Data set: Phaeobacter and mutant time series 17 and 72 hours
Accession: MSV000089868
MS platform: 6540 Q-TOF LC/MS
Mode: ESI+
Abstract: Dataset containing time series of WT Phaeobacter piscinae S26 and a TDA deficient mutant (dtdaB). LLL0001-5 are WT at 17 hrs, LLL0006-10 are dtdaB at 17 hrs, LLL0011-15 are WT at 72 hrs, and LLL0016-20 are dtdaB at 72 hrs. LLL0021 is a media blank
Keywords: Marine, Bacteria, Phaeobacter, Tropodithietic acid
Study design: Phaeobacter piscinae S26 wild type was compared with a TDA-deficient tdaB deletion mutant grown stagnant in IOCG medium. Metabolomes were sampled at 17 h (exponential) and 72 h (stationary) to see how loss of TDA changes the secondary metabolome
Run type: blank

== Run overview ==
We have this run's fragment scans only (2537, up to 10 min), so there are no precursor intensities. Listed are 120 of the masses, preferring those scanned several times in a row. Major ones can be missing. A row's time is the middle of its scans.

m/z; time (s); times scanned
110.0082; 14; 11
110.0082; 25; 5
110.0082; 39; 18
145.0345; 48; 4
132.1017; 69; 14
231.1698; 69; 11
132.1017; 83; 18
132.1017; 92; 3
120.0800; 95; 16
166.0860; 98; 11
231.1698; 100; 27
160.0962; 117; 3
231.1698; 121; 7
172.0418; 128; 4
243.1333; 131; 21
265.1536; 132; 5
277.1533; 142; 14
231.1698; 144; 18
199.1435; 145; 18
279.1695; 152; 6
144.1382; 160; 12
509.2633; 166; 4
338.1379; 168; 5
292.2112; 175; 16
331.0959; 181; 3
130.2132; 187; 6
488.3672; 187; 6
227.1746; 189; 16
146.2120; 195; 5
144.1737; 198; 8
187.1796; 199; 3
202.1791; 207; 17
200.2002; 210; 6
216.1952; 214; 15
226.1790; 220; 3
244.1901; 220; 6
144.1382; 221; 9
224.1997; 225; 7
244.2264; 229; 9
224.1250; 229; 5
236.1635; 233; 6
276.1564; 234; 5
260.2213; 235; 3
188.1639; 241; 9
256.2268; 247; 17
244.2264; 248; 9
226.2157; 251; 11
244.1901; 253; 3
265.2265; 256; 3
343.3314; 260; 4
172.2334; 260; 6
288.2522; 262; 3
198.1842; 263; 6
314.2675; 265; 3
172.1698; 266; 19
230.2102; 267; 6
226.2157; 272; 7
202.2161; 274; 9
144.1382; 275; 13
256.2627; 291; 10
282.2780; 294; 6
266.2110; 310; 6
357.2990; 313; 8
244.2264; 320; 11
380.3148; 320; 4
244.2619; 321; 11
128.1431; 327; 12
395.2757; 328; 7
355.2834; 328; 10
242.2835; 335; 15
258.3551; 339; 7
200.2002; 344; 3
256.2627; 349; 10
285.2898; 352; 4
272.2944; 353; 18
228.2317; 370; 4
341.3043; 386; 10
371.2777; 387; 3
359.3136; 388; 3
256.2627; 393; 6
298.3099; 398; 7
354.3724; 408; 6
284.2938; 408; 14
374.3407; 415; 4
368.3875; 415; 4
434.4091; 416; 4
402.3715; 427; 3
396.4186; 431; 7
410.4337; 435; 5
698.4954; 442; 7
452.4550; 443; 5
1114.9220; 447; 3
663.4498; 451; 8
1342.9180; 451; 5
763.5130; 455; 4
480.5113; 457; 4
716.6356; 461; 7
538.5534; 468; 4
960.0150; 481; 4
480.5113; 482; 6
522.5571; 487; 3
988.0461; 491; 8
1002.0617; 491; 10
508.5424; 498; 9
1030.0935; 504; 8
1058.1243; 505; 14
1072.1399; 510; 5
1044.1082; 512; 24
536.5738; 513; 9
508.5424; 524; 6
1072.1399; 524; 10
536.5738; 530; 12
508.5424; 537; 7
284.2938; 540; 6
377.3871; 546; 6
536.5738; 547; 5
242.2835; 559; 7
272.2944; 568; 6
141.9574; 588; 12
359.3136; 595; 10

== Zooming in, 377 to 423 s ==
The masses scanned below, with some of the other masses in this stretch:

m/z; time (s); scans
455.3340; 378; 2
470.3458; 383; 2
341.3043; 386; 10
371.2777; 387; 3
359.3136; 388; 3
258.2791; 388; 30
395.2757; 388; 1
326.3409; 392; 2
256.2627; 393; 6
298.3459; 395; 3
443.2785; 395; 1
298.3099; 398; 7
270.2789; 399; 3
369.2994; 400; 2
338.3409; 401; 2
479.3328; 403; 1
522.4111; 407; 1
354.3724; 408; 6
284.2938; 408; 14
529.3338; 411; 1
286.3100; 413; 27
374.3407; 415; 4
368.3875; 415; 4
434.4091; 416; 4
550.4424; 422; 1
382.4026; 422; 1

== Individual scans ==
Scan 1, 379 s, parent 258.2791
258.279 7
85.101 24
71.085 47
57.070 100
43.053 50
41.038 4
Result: Ion formula C16H36NO+; adduct and structure open.
Annotated peaks:
- 41.038 C3H5+
- 43.053 C3H7+
- 57.070 C4H9+
- 71.085 C5H11+
- 85.101 C6H13+
- 258.279 precursor

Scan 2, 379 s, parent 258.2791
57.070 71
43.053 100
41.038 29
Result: Ion formula C16H36NO+; adduct and structure open.
Annotated peaks:
- 41.038 C3H5+
- 43.053 C3H7+
- 57.070 C4H9+

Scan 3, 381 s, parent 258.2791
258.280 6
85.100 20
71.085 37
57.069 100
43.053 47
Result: Ion formula C16H36NO+; adduct and structure open.
Annotated peaks:
- 43.053 C3H7+
- 57.069 C4H9+
- 71.085 C5H11+
- 85.100 C6H13+
- 258.280 precursor

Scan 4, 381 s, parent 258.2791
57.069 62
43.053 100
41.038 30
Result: Ion formula C16H36NO+; adduct and structure open.
Annotated peaks:
- 41.038 C3H5+
- 43.053 C3H7+
- 57.069 C4H9+

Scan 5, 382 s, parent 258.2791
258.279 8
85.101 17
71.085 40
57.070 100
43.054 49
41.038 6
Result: Ion formula C16H36NO+; adduct and structure open.
Annotated peaks:
- 41.038 C3H5+
- 43.054 C3H7+
- 57.070 C4H9+
- 71.085 C5H11+
- 85.101 C6H13+
- 258.279 precursor

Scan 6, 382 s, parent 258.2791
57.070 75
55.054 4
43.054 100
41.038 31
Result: Ion formula C16H36NO+; adduct and structure open.
Annotated peaks:
- 41.038 C3H5+
- 43.054 C3H7+
- 55.054 C4H7+
- 57.070 C4H9+

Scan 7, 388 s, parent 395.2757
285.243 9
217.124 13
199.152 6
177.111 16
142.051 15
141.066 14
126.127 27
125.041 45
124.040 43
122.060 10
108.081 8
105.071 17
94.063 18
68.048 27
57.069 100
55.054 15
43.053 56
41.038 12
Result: Fragments with one fitting formula: 126.127 C8H16N+, 124.040 C6H6NO2+, 108.081 C7H10N+, 105.071 C8H9+, 57.069 C4H9+, 55.054 C4H7+, 43.053 C3H7+, 41.038 C3H5+.

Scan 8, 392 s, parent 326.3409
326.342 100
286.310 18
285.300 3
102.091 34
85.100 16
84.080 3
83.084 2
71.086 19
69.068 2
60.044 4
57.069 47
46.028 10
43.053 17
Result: Ion C21H44NO+, likely [M+H]+ of C21H43NO; structure open.
Chance of each structure for C21H43NO [M+H]+:
- CCCCCCCCCCCCCCCCNC(=O)CC(C)C (in silico), p=0.11
- not listed, p=0.89
Annotated peaks:
- 43.053 C3H7+
- 46.028 CH4NO+
- 57.069 C4H9+
- 60.044 C2H6NO+
- 71.086 C5H11+
- 84.080 C5H10N+
- 85.100 C6H13+
- 102.091 C5H12NO+
- 286.310 C18H40NO+ (C3H4 lost)
- 326.342 precursor

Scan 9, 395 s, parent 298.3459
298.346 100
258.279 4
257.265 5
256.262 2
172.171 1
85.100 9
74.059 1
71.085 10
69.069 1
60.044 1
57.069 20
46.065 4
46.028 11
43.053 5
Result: Ion formula C20H44N+; adduct and structure open.
Annotated peaks:
- 43.053 C3H7+
- 46.065 C2H8N+
- 57.069 C4H9+
- 69.069 C5H9+
- 71.085 C5H11+
- 85.100 C6H13+
- 298.346 precursor

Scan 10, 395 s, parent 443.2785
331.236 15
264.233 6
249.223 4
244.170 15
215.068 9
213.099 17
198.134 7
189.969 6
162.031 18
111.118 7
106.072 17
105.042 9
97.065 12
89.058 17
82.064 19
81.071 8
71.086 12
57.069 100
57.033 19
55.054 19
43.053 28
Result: Best ion formula, uncertain: C27H39O5+.
Annotated peaks:
- 55.054 C4H7+
- 57.033 C3H5O+
- 57.069 C4H9+
- 71.086 C5H11+
- 81.071 C6H9+
- 97.065 C6H9O+
- 111.118 C8H15+
- 162.031 C9H6O3+•

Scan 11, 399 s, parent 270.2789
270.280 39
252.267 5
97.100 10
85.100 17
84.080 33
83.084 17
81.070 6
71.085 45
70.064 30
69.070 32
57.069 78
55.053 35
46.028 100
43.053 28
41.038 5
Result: Ion C17H36NO+, likely [M+H]+ of C17H35NO; structure open.
Annotated peaks:
- 41.038 C3H5+
- 43.053 C3H7+
- 46.028 CH4NO+
- 55.053 C4H7+
- 57.069 C4H9+
- 69.070 C5H9+
- 70.064 C4H8N+
- 71.085 C5H11+
- 81.070 C6H9+
- 83.084 C6H11+
- 84.080 C5H10N+
- 85.100 C6H13+
- 97.100 C7H13+
- 252.267 C17H34N+ (H2O lost)
- 270.280 precursor

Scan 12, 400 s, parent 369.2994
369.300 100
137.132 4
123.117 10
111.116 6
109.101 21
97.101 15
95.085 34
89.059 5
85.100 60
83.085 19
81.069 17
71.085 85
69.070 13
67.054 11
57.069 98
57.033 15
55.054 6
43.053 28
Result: Ion formula C22H41O4+; adduct and structure open.
Chance of each structure for C22H40O4 [M+H]+:
- [(3S)-2-oxooxolan-3-yl] octadecanoate, CCCCCCCCCCCCCCCCCC(=O)OC1CCOC1=O, p=0.10
- not listed, p=0.90
Annotated peaks:
- 55.054 C4H7+
- 57.033 C3H5O+
- 57.069 C4H9+
- 67.054 C5H7+
- 69.070 C5H9+
- 71.085 C5H11+
- 81.069 C6H9+
- 83.085 C6H11+
- 85.100 C6H13+
- 95.085 C7H11+
- 97.101 C7H13+
- 109.101 C8H13+
- 111.116 C8H15+
- 123.117 C9H15+
- 137.132 C10H17+
- 369.300 precursor

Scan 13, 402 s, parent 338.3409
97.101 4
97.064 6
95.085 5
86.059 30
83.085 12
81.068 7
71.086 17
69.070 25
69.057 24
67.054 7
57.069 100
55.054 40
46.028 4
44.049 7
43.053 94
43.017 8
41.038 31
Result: Ion C22H44NO+, likely [M+H]+ of C22H43NO; structure open. Class: Fatty Acyls.
Annotated peaks:
- 41.038 C3H5+
- 43.017 C2H3O+
- 43.053 C3H7+
- 44.049 C2H6N+
- 46.028 CH4NO+
- 55.054 C4H7+
- 57.069 C4H9+
- 67.054 C5H7+
- 69.070 C5H9+
- 71.086 C5H11+
- 83.085 C6H11+
- 86.059 C4H8NO+
- 95.085 C7H11+
- 97.064 C6H9O+
- 97.101 C7H13+

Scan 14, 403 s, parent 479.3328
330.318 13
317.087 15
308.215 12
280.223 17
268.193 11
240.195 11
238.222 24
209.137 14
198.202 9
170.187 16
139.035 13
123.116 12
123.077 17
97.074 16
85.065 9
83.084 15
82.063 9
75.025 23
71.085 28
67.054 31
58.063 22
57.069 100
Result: Fragments with one fitting formula: 123.116 C9H15+, 71.085 C5H11+, 67.054 C5H7+, 57.069 C4H9+.

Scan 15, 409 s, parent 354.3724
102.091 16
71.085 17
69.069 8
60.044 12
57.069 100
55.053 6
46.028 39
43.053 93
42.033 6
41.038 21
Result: Best ion formula, uncertain: C23H48NO+.
Annotated peaks:
- 41.038 C3H5+
- 42.033 C2H4N+
- 43.053 C3H7+
- 46.028 CH4NO+
- 55.053 C4H7+
- 57.069 C4H9+
- 60.044 C2H6NO+
- 69.069 C5H9+
- 71.085 C5H11+
- 102.091 C5H12NO+

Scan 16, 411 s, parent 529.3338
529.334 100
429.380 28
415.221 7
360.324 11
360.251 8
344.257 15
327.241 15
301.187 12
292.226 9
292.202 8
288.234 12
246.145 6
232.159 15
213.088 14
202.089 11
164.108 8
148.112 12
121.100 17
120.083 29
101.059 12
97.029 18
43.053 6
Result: Fragments with one fitting formula: 148.112 C10H14N+, 43.053 C3H7+.

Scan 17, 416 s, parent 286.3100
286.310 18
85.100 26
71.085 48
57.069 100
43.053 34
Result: Ion formula C18H40NO+; adduct and structure open.
Annotated peaks:
- 43.053 C3H7+
- 57.069 C4H9+
- 71.085 C5H11+
- 85.100 C6H13+
- 286.310 precursor

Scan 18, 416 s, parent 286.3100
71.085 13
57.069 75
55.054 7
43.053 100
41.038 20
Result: Ion formula C18H40NO+; adduct and structure open.
Annotated peaks:
- 41.038 C3H5+
- 43.053 C3H7+
- 55.054 C4H7+
- 57.069 C4H9+
- 71.085 C5H11+

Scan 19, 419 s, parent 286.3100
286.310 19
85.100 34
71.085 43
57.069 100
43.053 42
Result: Ion formula C18H40NO+; adduct and structure open.
Annotated peaks:
- 43.053 C3H7+
- 57.069 C4H9+
- 71.085 C5H11+
- 85.100 C6H13+
- 286.310 precursor

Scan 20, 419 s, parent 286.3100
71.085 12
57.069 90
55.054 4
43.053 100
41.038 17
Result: Ion formula C18H40NO+; adduct and structure open.
Annotated peaks:
- 41.038 C3H5+
- 43.053 C3H7+
- 55.054 C4H7+
- 57.069 C4H9+
- 71.085 C5H11+

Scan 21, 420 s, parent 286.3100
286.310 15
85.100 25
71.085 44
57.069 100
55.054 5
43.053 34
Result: Ion formula C18H40NO+; adduct and structure open.
Annotated peaks:
- 43.053 C3H7+
- 55.054 C4H7+
- 57.069 C4H9+
- 71.085 C5H11+
- 85.100 C6H13+
- 286.310 precursor

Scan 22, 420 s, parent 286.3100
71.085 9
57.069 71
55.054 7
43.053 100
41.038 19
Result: Ion formula C18H40NO+; adduct and structure open.
Annotated peaks:
- 41.038 C3H5+
- 43.053 C3H7+
- 55.054 C4H7+
- 57.069 C4H9+
- 71.085 C5H11+

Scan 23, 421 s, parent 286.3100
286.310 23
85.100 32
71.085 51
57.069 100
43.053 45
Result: Ion formula C18H40NO+; adduct and structure open.
Annotated peaks:
- 43.053 C3H7+
- 57.069 C4H9+
- 71.085 C5H11+
- 85.100 C6H13+
- 286.310 precursor

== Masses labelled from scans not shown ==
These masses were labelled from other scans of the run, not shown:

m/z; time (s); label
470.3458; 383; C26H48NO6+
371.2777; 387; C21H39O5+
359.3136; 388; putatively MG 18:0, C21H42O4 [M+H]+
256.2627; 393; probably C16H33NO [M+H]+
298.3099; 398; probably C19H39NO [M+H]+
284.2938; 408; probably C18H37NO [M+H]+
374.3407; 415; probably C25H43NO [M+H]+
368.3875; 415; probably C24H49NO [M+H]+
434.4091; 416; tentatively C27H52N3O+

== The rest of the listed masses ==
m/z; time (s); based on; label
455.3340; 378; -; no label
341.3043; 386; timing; probably [M+H-H2O]+ of the molecule that gives 359.3136 (putatively MG 18:0)
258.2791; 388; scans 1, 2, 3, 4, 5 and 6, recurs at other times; C16H36NO+ (perhaps background, or a peak's tail)
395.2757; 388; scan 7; no label
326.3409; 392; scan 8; probably C21H43NO [M+H]+
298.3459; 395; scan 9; C20H44N+
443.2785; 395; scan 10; tentatively C27H39O5+
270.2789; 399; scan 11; probably C17H35NO [M+H]+
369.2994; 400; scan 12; C22H41O4+
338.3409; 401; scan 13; probably C22H43NO [M+H]+
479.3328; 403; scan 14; no label
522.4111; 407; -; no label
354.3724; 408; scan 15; tentatively C23H48NO+
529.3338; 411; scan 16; no label
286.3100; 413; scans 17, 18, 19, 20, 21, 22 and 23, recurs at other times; C18H40NO+ (perhaps background, or a peak's tail)
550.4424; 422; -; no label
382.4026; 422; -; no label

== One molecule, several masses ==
- At 388 s, 2 masses probably come from one molecule, putatively MG 18:0 (C21H42O4): 359.3136 [M+H]+ and 341.3043 [M+H-H2O]+.